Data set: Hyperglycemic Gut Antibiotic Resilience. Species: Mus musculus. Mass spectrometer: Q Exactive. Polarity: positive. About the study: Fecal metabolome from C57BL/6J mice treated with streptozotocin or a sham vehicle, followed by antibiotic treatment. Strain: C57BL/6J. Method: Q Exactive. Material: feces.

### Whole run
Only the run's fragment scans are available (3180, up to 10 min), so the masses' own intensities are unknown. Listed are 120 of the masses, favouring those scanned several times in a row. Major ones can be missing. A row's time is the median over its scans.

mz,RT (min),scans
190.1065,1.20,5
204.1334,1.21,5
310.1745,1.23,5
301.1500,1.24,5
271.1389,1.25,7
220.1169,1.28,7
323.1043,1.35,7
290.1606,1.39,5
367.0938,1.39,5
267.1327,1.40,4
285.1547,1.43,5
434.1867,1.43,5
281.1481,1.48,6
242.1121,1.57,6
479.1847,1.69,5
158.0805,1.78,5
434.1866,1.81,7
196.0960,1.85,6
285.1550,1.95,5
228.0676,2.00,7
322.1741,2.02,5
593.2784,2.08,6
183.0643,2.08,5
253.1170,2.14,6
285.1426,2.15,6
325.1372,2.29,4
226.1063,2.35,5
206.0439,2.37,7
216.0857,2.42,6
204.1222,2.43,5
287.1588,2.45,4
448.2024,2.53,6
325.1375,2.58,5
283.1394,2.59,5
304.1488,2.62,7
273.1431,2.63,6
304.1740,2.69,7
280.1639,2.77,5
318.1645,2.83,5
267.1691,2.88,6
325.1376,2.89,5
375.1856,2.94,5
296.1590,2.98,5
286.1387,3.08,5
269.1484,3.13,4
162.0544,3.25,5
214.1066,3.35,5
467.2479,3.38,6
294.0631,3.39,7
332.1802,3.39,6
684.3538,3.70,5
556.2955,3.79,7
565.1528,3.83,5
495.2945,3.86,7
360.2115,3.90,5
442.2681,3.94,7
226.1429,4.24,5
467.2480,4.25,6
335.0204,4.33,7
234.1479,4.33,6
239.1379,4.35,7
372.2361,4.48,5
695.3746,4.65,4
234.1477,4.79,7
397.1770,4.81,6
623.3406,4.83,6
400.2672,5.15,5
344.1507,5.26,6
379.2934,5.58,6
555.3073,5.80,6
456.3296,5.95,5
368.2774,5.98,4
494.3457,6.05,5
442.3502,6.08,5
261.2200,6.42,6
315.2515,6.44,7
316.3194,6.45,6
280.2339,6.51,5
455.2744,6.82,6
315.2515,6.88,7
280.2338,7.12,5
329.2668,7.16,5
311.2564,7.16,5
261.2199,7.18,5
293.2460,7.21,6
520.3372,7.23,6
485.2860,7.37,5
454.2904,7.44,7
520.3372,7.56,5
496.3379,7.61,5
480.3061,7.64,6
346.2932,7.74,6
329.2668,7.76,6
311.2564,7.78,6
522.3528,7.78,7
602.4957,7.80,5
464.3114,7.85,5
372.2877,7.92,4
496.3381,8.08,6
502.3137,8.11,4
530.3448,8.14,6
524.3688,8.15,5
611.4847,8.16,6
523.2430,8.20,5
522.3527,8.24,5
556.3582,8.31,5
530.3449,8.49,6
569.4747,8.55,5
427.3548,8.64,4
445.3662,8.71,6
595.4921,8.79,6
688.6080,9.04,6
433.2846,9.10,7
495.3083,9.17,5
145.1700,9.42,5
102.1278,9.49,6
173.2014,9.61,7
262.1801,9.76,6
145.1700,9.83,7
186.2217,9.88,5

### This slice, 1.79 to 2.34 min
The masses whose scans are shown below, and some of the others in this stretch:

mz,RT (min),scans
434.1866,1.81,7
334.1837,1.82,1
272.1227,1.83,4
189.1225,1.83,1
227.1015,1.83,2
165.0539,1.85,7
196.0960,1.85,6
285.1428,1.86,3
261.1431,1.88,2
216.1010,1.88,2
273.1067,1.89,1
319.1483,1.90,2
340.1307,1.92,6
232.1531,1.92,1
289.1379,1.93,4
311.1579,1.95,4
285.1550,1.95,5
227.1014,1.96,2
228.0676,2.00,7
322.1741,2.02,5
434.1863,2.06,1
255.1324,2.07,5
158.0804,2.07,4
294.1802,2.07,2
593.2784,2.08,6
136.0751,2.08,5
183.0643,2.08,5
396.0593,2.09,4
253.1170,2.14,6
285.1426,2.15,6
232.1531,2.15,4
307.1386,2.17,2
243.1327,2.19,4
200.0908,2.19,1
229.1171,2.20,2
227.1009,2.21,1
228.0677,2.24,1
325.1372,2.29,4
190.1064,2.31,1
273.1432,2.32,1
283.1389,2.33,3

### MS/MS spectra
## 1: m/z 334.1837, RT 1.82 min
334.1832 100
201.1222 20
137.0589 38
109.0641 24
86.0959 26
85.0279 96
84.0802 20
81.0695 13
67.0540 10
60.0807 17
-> Tentatively the lipid CAR 8:1;O3 (C15H27NO7, [M+H]+).
Fragment ions:
  334.1832 = precursor
  137.0589 = C8H9O2+
  109.0641 = C7H9O+
  86.0959 = C5H12N+
  85.0279 = C4H5O2+
  84.0802 = C5H10N+
  81.0695 = C6H9+
  67.0540 = C5H7+
  60.0807 = C3H10N+

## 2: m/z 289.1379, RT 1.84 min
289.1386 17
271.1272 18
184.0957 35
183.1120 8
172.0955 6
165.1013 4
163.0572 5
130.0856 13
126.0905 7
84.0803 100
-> C12H21N2O6+; most likely C12H20N2O6 as [M+H]+. No structure assigned. Class: Carboxylic acids and derivatives.
Possible structures for C12H20N2O6 [M+H]+ (probability):
  CC(=O)NC(CCCCNC(=O)CCC(=O)O)C(=O)O (in silico), p=0.17
  6-acetamido-2-(3-carboxypropanoylamino)hexanoic acid, CC(=O)NCCCCC(NC(=O)CCC(=O)O)C(=O)O (in silico), p=0.04
  none of these, p=0.79
Fragment ions:
  289.1386 = precursor
  271.1272 = C12H19N2O5+
  184.0957 = C9H14NO3+
  183.1120 = C9H15N2O2+
  172.0955 = C8H14NO3+
  130.0856 = C6H12NO2+
  126.0905 = C7H12NO+
  84.0803 = C5H10N+

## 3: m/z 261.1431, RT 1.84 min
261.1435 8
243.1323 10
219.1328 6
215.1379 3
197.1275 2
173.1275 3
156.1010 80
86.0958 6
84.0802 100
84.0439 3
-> C11H21N2O5+; most likely C11H20N2O5 as [M+H]+. No structure assigned. Class: Carboxylic acids and derivatives.
Possible structures for C11H20N2O5 [M+H]+ (probability):
  CC(=O)NC(CCCCNC(=O)C(C)O)C(=O)O (in silico), p=0.13
  none of these, p=0.87
Fragment ions:
  261.1435 = precursor
  243.1323 = C11H19N2O4+
  219.1328 = C9H19N2O4+
  156.1010 = C8H14NO2+
  86.0958 = C5H12N+
  84.0802 = C5H10N+

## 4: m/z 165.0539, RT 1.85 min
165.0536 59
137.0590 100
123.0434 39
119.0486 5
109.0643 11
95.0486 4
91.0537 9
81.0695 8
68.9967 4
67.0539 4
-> The ion is C9H9O3+.
Fragment ions:
  165.0536 = precursor
  137.0590 = C8H9O2+
  123.0434 = C7H7O2+
  119.0486 = C8H7O+
  109.0643 = C7H9O+
  91.0537 = C7H7+
  81.0695 = C6H9+
  67.0539 = C5H7+

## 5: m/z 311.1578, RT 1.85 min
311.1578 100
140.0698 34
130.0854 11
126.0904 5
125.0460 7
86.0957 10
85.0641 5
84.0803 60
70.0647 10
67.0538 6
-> C15H23N2O5+; most likely C15H22N2O5 as [M+H]+. No structure assigned. Class: Carboxylic acids and derivatives.
Possible structures for C15H22N2O5 [M+H]+ (probability):
  COc1cn(CCCCC(NC(C)=O)C(=O)O)c(C)cc1=O (in silico), p=0.07
  CCc1c(O)c(=O)ccn1CCCCC(NC(C)=O)C(=O)O (in silico), p=0.03
  none of these, p=0.90
Fragment ions:
  311.1578 = precursor
  140.0698 = C7H10NO2+
  130.0854 = C6H12NO2+
  126.0904 = C7H12NO+
  125.0460 = C6H7NO2+•
  86.0957 = C5H12N+
  85.0641 = C5H9O+
  84.0803 = C5H10N+
  70.0647 = C4H8N+
  67.0538 = C5H7+

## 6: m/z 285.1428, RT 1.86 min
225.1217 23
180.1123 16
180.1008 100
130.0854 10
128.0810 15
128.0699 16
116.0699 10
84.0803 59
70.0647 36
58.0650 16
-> Ion formula probably C13H21N2O5+. Another ion of the same compound would help confirm this.
Fragment ions:
  225.1217 = C11H17N2O3+
  180.1008 = C10H14NO2+
  130.0854 = C6H12NO2+
  128.0699 = C6H10NO2+
  116.0699 = C5H10NO2+
  84.0803 = C5H10N+
  70.0647 = C4H8N+
  58.0650 = C3H8N+

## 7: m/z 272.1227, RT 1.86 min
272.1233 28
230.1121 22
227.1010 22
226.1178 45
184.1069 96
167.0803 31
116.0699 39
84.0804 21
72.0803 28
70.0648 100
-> C11H18N3O5+; most likely C11H17N3O5 as [M+H]+. No structure assigned. Class: Carboxylic acids and derivatives.
Fragment ions:
  272.1233 = precursor
  230.1121 = C9H16N3O4+
  227.1010 = C10H15N2O4+
  226.1178 = C10H16N3O3+
  184.1069 = C8H14N3O2+
  167.0803 = C8H11N2O2+
  116.0699 = C5H10NO2+
  84.0804 = C5H10N+
  72.0803 = C4H10N+
  70.0648 = C4H8N+

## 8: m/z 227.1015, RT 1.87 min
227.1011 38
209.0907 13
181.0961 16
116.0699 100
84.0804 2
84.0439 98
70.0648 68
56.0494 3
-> Level 2: PyroGlu-Pro | C10H14N2O4 | [M+H]+ | O=C1CCC(C(=O)N2CCCC2C(=O)O)N1. (Organic acids and derivatives / Carboxylic acids and derivatives).
Fragment ions:
  227.1011 = precursor
  209.0907 = C10H13N2O3+
  181.0961 = C9H13N2O2+
  116.0699 = C5H10NO2+
  84.0804 = C5H10N+
  84.0439 = C4H6NO+ (piece *C1CCC(=O)N1)
  70.0648 = C4H8N+ pyrrolinium (proline/pyrrolidine immonium)
  56.0494 = C3H6N+

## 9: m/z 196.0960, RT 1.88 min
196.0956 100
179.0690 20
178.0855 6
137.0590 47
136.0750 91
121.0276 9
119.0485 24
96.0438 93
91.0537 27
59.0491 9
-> The ion is C10H14NO3+.
Fragment ions:
  196.0956 = precursor
  179.0690 = C10H11O3+
  178.0855 = C10H12NO2+
  137.0590 = C8H9O2+
  136.0750 = C8H10NO+
  121.0276 = C7H5O2+
  119.0485 = C8H7O+
  96.0438 = C5H6NO+
  91.0537 = C7H7+
  59.0491 = C3H7O+

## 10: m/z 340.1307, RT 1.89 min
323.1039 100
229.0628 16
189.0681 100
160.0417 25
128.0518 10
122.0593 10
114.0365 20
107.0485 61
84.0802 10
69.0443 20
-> The ion is C15H22N3O4S+. Class: Carboxylic acids and derivatives.
Fragment ions:
  323.1039 = C15H19N2O4S+
  229.0628 = C9H13N2O3S+
  189.0681 = C7H13N2O2S+
  160.0417 = C6H10NO2S+
  128.0518 = C6H10NS+
  122.0593 = C7H8NO+
  114.0365 = C5H8NS+
  107.0485 = C7H7O+
  84.0802 = C5H10N+
  69.0443 = C3H5N2+

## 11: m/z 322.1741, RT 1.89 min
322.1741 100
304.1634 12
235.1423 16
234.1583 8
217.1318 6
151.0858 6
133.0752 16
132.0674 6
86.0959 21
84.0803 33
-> Ion formula probably C16H24N3O4+. Another ion of the same compound would help confirm this.
Fragment ions:
  322.1741 = precursor
  304.1634 = C16H22N3O3+
  235.1423 = C13H19N2O2+
  234.1583 = C13H20N3O+
  217.1318 = C13H17N2O+
  151.0858 = C8H11N2O+
  133.0752 = C8H9N2+
  132.0674 = C8H8N2+•
  86.0959 = C5H12N+
  84.0803 = C5H10N+

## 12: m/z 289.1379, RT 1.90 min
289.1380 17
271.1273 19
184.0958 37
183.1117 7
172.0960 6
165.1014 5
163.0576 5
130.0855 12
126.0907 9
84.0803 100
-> C12H21N2O6+; most likely C12H20N2O6 as [M+H]+. No structure assigned. Class: Carboxylic acids and derivatives.
Possible structures for C12H20N2O6 [M+H]+ (probability):
  CC(=O)NC(CCCCNC(=O)CCC(=O)O)C(=O)O (in silico), p=0.17
  6-acetamido-2-(3-carboxypropanoylamino)hexanoic acid, CC(=O)NCCCCC(NC(=O)CCC(=O)O)C(=O)O (in silico), p=0.04
  none of these, p=0.79
Fragment ions:
  289.1380 = precursor
  271.1273 = C12H19N2O5+
  184.0958 = C9H14NO3+
  183.1117 = C9H15N2O2+
  172.0960 = C8H14NO3+
  165.1014 = C9H13N2O+
  130.0855 = C6H12NO2+
  126.0907 = C7H12NO+
  84.0803 = C5H10N+

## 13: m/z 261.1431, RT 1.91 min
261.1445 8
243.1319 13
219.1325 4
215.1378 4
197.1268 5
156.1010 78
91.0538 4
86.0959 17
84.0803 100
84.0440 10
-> C11H21N2O5+; most likely C11H20N2O5 as [M+H]+. No structure assigned. Class: Carboxylic acids and derivatives.
Possible structures for C11H20N2O5 [M+H]+ (probability):
  CC(=O)NC(CCCCNC(C)C(=O)O)C(=O)O, p=0.13
  2-(6-acetamidohexanoylamino)-3-hydroxypropanoic acid, CC(=O)NCCCCCC(=O)NC(CO)C(=O)O, p=0.09
  none of these, p=0.78
Fragment ions:
  261.1445 = precursor
  243.1319 = C11H19N2O4+
  219.1325 = C9H19N2O4+
  215.1378 = C10H19N2O3+
  197.1268 = C10H17N2O2+
  156.1010 = C8H14NO2+
  91.0538 = C7H7+
  86.0959 = C5H12N+
  84.0803 = C5H10N+
  84.0440 = C4H6NO+

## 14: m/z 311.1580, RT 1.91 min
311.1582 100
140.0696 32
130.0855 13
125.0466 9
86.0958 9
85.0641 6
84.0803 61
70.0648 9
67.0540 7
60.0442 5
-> C15H23N2O5+; most likely C15H22N2O5 as [M+H]+. No structure assigned. Class: Carboxylic acids and derivatives.
Possible structures for C15H22N2O5 [M+H]+ (probability):
  COc1cn(CCCCC(NC(C)=O)C(=O)O)c(C)cc1=O (in silico), p=0.07
  CCc1c(O)c(=O)ccn1CCCCC(NC(C)=O)C(=O)O (in silico), p=0.03
  none of these, p=0.90
Fragment ions:
  311.1582 = precursor
  140.0696 = C7H10NO2+
  130.0855 = C6H12NO2+
  125.0466 = C6H7NO2+•
  86.0958 = C5H12N+
  85.0641 = C5H9O+
  84.0803 = C5H10N+
  70.0648 = C4H8N+
  67.0540 = C5H7+
  60.0442 = C2H6NO+

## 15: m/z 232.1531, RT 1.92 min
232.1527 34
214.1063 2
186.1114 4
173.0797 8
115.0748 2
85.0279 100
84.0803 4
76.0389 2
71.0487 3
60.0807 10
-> CAR 4:0, C11H22NO4, [M]+ (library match). Branching and the place of the chain on the backbone are not determined. Compound class: acylcarnitine.
Fragment ions:
  232.1527 = precursor
  173.0797 = C8H13O4+
  85.0279 = C4H5O2+
  84.0803 = C5H10N+
  71.0487 = C4H7O+
  60.0807 = C3H10N+

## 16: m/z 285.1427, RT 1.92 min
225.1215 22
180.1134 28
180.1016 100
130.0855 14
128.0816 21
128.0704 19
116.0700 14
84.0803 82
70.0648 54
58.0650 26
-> Ion formula probably C13H21N2O5+. Another ion of the same compound would help confirm this.
Fragment ions:
  225.1215 = C11H17N2O3+
  180.1134 = C11H16O2+•
  180.1016 = C10H14NO2+
  130.0855 = C6H12NO2+
  128.0704 = C6H10NO2+
  116.0700 = C5H10NO2+
  84.0803 = C5H10N+
  70.0648 = C4H8N+
  58.0650 = C3H8N+

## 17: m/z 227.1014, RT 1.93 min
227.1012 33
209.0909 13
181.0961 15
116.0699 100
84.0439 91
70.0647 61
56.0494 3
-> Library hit: PyroGlu-Pro; C10H14N2O4; [M+H]+; O=C1CCC(C(=O)N2CCCC2C(=O)O)N1. Compound class: Carboxylic acids and derivatives.
Fragment ions:
  227.1012 = precursor
  209.0909 = C10H13N2O3+
  181.0961 = C9H13N2O2+
  116.0699 = C5H10NO2+
  84.0439 = C4H6NO+ (piece *C1CCC(=O)N1)
  70.0647 = C4H8N+ pyrrolinium (proline/pyrrolidine immonium)
  56.0494 = C3H6N+

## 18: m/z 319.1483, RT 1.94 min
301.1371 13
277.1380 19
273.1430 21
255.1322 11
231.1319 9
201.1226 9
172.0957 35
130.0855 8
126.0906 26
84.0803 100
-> C13H23N2O7+; most likely C13H22N2O7 as [M+H]+. No structure assigned. Class: Carboxylic acids and derivatives.
Possible structures for C13H22N2O7 [M+H]+ (probability):
  CC(=O)NC(CCCCNC(CCC(=O)O)C(=O)O)C(=O)O (in silico), p=0.18
  none of these, p=0.82
Fragment ions:
  301.1371 = C13H21N2O6+
  277.1380 = C11H21N2O6+
  273.1430 = C12H21N2O5+
  255.1322 = C12H19N2O4+
  231.1319 = C10H19N2O4+
  201.1226 = C9H17N2O3+
  172.0957 = C8H14NO3+
  130.0855 = C6H12NO2+
  126.0906 = C7H12NO+
  84.0803 = C5H10N+

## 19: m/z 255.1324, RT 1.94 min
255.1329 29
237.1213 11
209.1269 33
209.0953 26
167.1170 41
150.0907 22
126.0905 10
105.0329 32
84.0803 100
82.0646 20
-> The ion is C12H19N2O4+. Class: Carboxylic acids and derivatives. May be an in-source fragment.
Fragment ions:
  255.1329 = precursor
  237.1213 = C12H17N2O3+
  209.1269 = C11H17N2O2+
  167.1170 = C9H15N2O+
  150.0907 = C9H12NO+
  126.0905 = C7H12NO+
  105.0329 = C7H5O+
  84.0803 = C5H10N+
  82.0646 = C5H8N+

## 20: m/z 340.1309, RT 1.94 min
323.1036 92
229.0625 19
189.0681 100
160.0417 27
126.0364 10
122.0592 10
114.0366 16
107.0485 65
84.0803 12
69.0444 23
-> The ion is C15H22N3O4S+. Class: Carboxylic acids and derivatives.
Fragment ions:
  323.1036 = C15H19N2O4S+
  229.0625 = C9H13N2O3S+
  189.0681 = C7H13N2O2S+
  160.0417 = C6H10NO2S+
  126.0364 = C6H8NS+
  122.0592 = C7H8NO+
  114.0366 = C5H8NS+
  107.0485 = C7H7O+
  84.0803 = C5H10N+
  69.0444 = C3H5N2+

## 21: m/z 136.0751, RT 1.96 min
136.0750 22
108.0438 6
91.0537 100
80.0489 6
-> The ion is C8H10NO+. Class: Benzene and substituted derivatives.
Fragment ions:
  136.0750 = precursor
  108.0438 = C6H6NO+
  91.0537 = C7H7+
  80.0489 = C5H6N+

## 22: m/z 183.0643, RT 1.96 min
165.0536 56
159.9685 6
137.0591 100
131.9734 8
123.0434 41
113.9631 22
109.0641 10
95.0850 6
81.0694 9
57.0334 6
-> The ion is C9H11O4+.
Fragment ions:
  165.0536 = C9H9O3+
  137.0591 = C8H9O2+
  123.0434 = C7H7O2+
  109.0641 = C7H9O+
  95.0850 = C7H11+
  81.0694 = C6H9+
  57.0334 = C3H5O+

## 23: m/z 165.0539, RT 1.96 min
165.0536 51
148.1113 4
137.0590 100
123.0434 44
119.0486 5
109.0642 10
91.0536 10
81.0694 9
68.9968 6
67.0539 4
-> The ion is C9H9O3+.
Fragment ions:
  165.0536 = precursor
  137.0590 = C8H9O2+
  123.0434 = C7H7O2+
  119.0486 = C8H7O+
  109.0642 = C7H9O+
  91.0536 = C7H7+
  81.0694 = C6H9+
  68.9968 = C3HO2+
  67.0539 = C5H7+

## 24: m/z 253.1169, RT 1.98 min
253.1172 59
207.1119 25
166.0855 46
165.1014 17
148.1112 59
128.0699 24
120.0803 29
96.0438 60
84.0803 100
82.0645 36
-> The ion is C12H17N2O4+. Class: Carboxylic acids and derivatives.
Fragment ions:
  253.1172 = precursor
  207.1119 = C11H15N2O2+
  166.0855 = C9H12NO2+
  165.1014 = C9H13N2O+
  148.1112 = C10H14N+
  128.0699 = C6H10NO2+
  120.0803 = C8H10N+
  96.0438 = C5H6NO+
  84.0803 = C5H10N+
  82.0645 = C5H8N+

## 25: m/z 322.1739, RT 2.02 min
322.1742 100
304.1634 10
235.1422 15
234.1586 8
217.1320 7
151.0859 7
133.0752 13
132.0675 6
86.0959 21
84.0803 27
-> C16H24N3O4+ fits the precursor's mass; [M+H]+ of C16H23N3O4. Structure not assigned.
Fragment ions:
  322.1742 = precursor
  304.1634 = C16H22N3O3+
  235.1422 = C13H19N2O2+
  234.1586 = C13H20N3O+
  217.1320 = C13H17N2O+
  151.0859 = C8H11N2O+
  133.0752 = C8H9N2+
  132.0675 = C8H8N2+•
  86.0959 = C5H12N+
  84.0803 = C5H10N+

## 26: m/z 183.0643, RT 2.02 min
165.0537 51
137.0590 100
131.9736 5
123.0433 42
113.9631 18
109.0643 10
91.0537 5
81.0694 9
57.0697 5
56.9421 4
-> The ion is C9H11O4+.
Fragment ions:
  165.0537 = C9H9O3+
  137.0590 = C8H9O2+
  123.0433 = C7H7O2+
  109.0643 = C7H9O+
  91.0537 = C7H7+
  81.0694 = C6H9+

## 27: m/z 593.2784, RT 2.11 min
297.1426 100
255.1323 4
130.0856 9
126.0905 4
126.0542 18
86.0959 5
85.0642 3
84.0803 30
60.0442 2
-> C28H41N4O10+; most likely C14H20N2O5 as [2M+H]+. No structure assigned. Class: Carboxylic acids and derivatives. Another ion of the same compound would help confirm this.
Fragment ions:
  297.1426 = C14H21N2O5+
  255.1323 = C12H19N2O4+
  130.0856 = C6H12NO2+
  126.0905 = C7H12NO+
  126.0542 = C6H8NO2+
  86.0959 = C5H12N+
  84.0803 = C5H10N+

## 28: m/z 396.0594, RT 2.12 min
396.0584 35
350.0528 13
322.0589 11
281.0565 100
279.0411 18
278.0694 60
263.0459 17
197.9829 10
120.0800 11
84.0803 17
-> Precursor loses CH2O2 to 350.0528, C2H2O3 to 322.0589. By mass alone: 120.0800 C8H10N+, 84.0803 C5H10N+. Possible markers: 84.0803 (lysine or pipecolate immonium).

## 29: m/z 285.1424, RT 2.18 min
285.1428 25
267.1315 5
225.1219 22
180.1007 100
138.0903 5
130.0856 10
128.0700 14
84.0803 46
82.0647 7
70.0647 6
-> The ion is C13H21N2O5+. Class: Carboxylic acids and derivatives.
Fragment ions:
  285.1428 = precursor
  267.1315 = C13H19N2O4+
  225.1219 = C11H17N2O3+
  180.1007 = C10H14NO2+
  138.0903 = C8H12NO+
  130.0856 = C6H12NO2+
  128.0700 = C6H10NO2+
  84.0803 = C5H10N+
  82.0647 = C5H8N+
  70.0647 = C4H8N+

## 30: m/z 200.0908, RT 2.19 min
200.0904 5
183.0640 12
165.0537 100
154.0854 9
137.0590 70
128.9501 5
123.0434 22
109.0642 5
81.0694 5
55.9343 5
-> The ion is C9H14NO4+.
Fragment ions:
  200.0904 = precursor
  183.0640 = C9H11O4+
  165.0537 = C9H9O3+
  154.0854 = C8H12NO2+
  137.0590 = C8H9O2+
  123.0434 = C7H7O2+
  109.0642 = C7H9O+
  81.0694 = C6H9+

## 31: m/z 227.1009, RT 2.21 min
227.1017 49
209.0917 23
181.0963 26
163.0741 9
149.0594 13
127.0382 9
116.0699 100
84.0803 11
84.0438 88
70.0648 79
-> C10H14N2O4, [M+H]+: PyroGlu-Pro or an isomer (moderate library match). O=C(C1CCC(=O)N1)N1CCCC1C(=O)O. Class: Organic acids and derivatives > Carboxylic acids and derivatives.
Fragment ions:
  227.1017 = precursor
  209.0917 = C10H13N2O3+
  181.0963 = C9H13N2O2+
  116.0699 = C5H10NO2+
  84.0803 = C5H10N+
  84.0438 = C4H6NO+
  70.0648 = C4H8N+

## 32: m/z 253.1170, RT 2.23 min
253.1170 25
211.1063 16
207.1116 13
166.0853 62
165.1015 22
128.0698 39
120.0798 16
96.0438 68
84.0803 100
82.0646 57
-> The ion is C12H17N2O4+. Class: Carboxylic acids and derivatives.
Fragment ions:
  253.1170 = precursor
  211.1063 = C10H15N2O3+
  207.1116 = C11H15N2O2+
  166.0853 = C9H12NO2+
  165.1015 = C9H13N2O+
  128.0698 = C6H10NO2+
  120.0798 = C8H10N+
  96.0438 = C5H6NO+
  84.0803 = C5H10N+
  82.0646 = C5H8N+

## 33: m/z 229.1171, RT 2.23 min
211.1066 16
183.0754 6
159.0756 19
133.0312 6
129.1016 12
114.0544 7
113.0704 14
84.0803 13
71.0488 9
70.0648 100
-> C10H17N2O4+; most likely C10H16N2O4 as [M+H]+. No structure assigned. Class: Carboxylic acids and derivatives.
Possible structures for C10H16N2O4 [M+H]+ (probability):
  C#CCCOC(=O)NCCCC(N)C(=O)O (in silico), p=0.14
  none of these, p=0.86
Fragment ions:
  211.1066 = C10H15N2O3+
  183.0754 = C8H11N2O3+
  159.0756 = C6H11N2O3+
  129.1016 = C6H13N2O+
  114.0544 = C5H8NO2+
  113.0704 = C5H9N2O+
  84.0803 = C5H10N+
  71.0488 = C4H7O+
  70.0648 = C4H8N+

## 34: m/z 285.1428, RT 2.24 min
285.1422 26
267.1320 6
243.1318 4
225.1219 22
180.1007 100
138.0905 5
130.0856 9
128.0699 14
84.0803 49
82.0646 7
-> The ion is C13H21N2O5+. Class: Carboxylic acids and derivatives.
Fragment ions:
  285.1422 = precursor
  267.1320 = C13H19N2O4+
  243.1318 = C11H19N2O4+
  225.1219 = C11H17N2O3+
  180.1007 = C10H14NO2+
  138.0905 = C8H12NO+
  130.0856 = C6H12NO2+
  128.0699 = C6H10NO2+
  84.0803 = C5H10N+
  82.0646 = C5H8N+

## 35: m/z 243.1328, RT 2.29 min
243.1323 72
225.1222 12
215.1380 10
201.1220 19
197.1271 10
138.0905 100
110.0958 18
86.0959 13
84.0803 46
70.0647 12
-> The ion is C11H19N2O4+. Class: Carboxylic acids and derivatives.
Possible structures (probability):
  Naepl, CC(=O)NC(CCCCNC=CC=O)C(=O)O as [M+H]+, p=0.28
  CC(=O)NC(CCCCNC(C)C(=O)O)C(=O)O as [M+H-H2O]+, p=0.22
  none of these, p=0.50
Fragment ions:
  243.1323 = precursor
  225.1222 = C11H17N2O3+
  215.1380 = C10H19N2O3+
  201.1220 = C9H17N2O3+
  197.1271 = C10H17N2O2+
  138.0905 = C8H12NO+
  110.0958 = C7H12N+
  86.0959 = C5H12N+
  84.0803 = C5H10N+
  70.0647 = C4H8N+

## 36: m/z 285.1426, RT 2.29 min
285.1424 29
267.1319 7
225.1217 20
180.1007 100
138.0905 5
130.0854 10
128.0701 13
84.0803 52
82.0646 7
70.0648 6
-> The ion is C13H21N2O5+. Class: Carboxylic acids and derivatives.
Fragment ions:
  285.1424 = precursor
  267.1319 = C13H19N2O4+
  225.1217 = C11H17N2O3+
  180.1007 = C10H14NO2+
  138.0905 = C8H12NO+
  130.0854 = C6H12NO2+
  128.0701 = C6H10NO2+
  84.0803 = C5H10N+
  82.0646 = C5H8N+
  70.0648 = C4H8N+

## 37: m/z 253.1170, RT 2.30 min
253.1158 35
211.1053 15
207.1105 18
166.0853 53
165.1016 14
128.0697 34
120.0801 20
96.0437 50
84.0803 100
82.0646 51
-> The ion is C12H17N2O4+. Class: Carboxylic acids and derivatives.
Fragment ions:
  253.1158 = precursor
  166.0853 = C9H12NO2+
  165.1016 = C9H13N2O+
  128.0697 = C6H10NO2+
  120.0801 = C8H10N+
  96.0437 = C5H6NO+
  84.0803 = C5H10N+
  82.0646 = C5H8N+

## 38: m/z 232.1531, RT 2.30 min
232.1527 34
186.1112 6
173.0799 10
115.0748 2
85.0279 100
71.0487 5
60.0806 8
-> CAR 4:0, C11H22NO4, [M]+ (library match). Belongs to acylcarnitine.
Fragment ions:
  232.1527 = precursor
  173.0799 = C8H13O4+
  85.0279 = C4H5O2+
  71.0487 = C4H7O+
  60.0806 = C3H10N+

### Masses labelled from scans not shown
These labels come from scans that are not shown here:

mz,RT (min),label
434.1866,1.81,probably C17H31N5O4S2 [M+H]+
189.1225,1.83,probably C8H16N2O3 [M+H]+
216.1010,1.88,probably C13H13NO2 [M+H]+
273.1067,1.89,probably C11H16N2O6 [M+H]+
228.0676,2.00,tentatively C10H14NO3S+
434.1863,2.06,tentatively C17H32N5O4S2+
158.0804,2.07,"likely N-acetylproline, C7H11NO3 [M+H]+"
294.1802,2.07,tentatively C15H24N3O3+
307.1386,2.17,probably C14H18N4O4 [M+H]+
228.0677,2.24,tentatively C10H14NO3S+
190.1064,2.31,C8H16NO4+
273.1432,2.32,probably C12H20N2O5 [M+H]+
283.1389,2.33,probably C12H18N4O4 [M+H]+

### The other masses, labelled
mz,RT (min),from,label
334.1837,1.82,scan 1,"tentatively CAR 8:1;O3, C15H27NO7 [M+H]+"
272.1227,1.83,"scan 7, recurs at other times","probably C11H17N3O5 [M+H]+ (perhaps background, or a peak's tail)"
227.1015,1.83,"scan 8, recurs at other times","putatively PyroGlu-Pro, C10H14N2O4 [M+H]+ (perhaps background, or a peak's tail)"
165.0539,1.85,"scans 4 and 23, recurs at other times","C9H9O3+ (perhaps background, or a peak's tail)"
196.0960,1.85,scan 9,C10H14NO3+
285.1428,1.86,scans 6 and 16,tentatively C13H21N2O5+
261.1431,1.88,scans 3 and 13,probably C11H20N2O5 [M+H]+
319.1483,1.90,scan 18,probably C13H22N2O7 [M+H]+
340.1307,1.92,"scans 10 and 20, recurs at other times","C15H22N3O4S+ (perhaps background, or a peak's tail)"
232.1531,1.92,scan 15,"putatively CAR 4:0, C11H22NO4 [M]+"
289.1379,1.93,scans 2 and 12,probably C12H20N2O6 [M+H]+
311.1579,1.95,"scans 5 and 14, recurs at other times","probably C15H22N2O5 [M+H]+ (perhaps background, or a peak's tail)"
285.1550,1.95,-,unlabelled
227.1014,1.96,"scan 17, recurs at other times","putatively PyroGlu-Pro, C10H14N2O4 [M+H]+ (perhaps background, or a peak's tail)"
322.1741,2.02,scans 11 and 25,probably C16H23N3O4 [M+H]+
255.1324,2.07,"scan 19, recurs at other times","C12H19N2O4+ (perhaps background, or a peak's tail)"
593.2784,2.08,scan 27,probably C14H20N2O5 [2M+H]+
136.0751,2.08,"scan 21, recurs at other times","C8H10NO+ (perhaps background, or a peak's tail)"
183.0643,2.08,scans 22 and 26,C9H11O4+
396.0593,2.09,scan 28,unlabelled
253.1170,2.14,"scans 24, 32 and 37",C12H17N2O4+
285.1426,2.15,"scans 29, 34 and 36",C13H21N2O5+
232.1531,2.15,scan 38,"putatively CAR 4:0, C11H22NO4 [M]+"
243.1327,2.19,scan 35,C11H19N2O4+
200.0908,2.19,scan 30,C9H14NO4+
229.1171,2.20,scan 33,probably C10H16N2O4 [M+H]+
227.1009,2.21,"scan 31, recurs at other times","tentatively PyroGlu-Pro or an isomer, C10H14N2O4 [M+H]+ (perhaps background, or a peak's tail)"
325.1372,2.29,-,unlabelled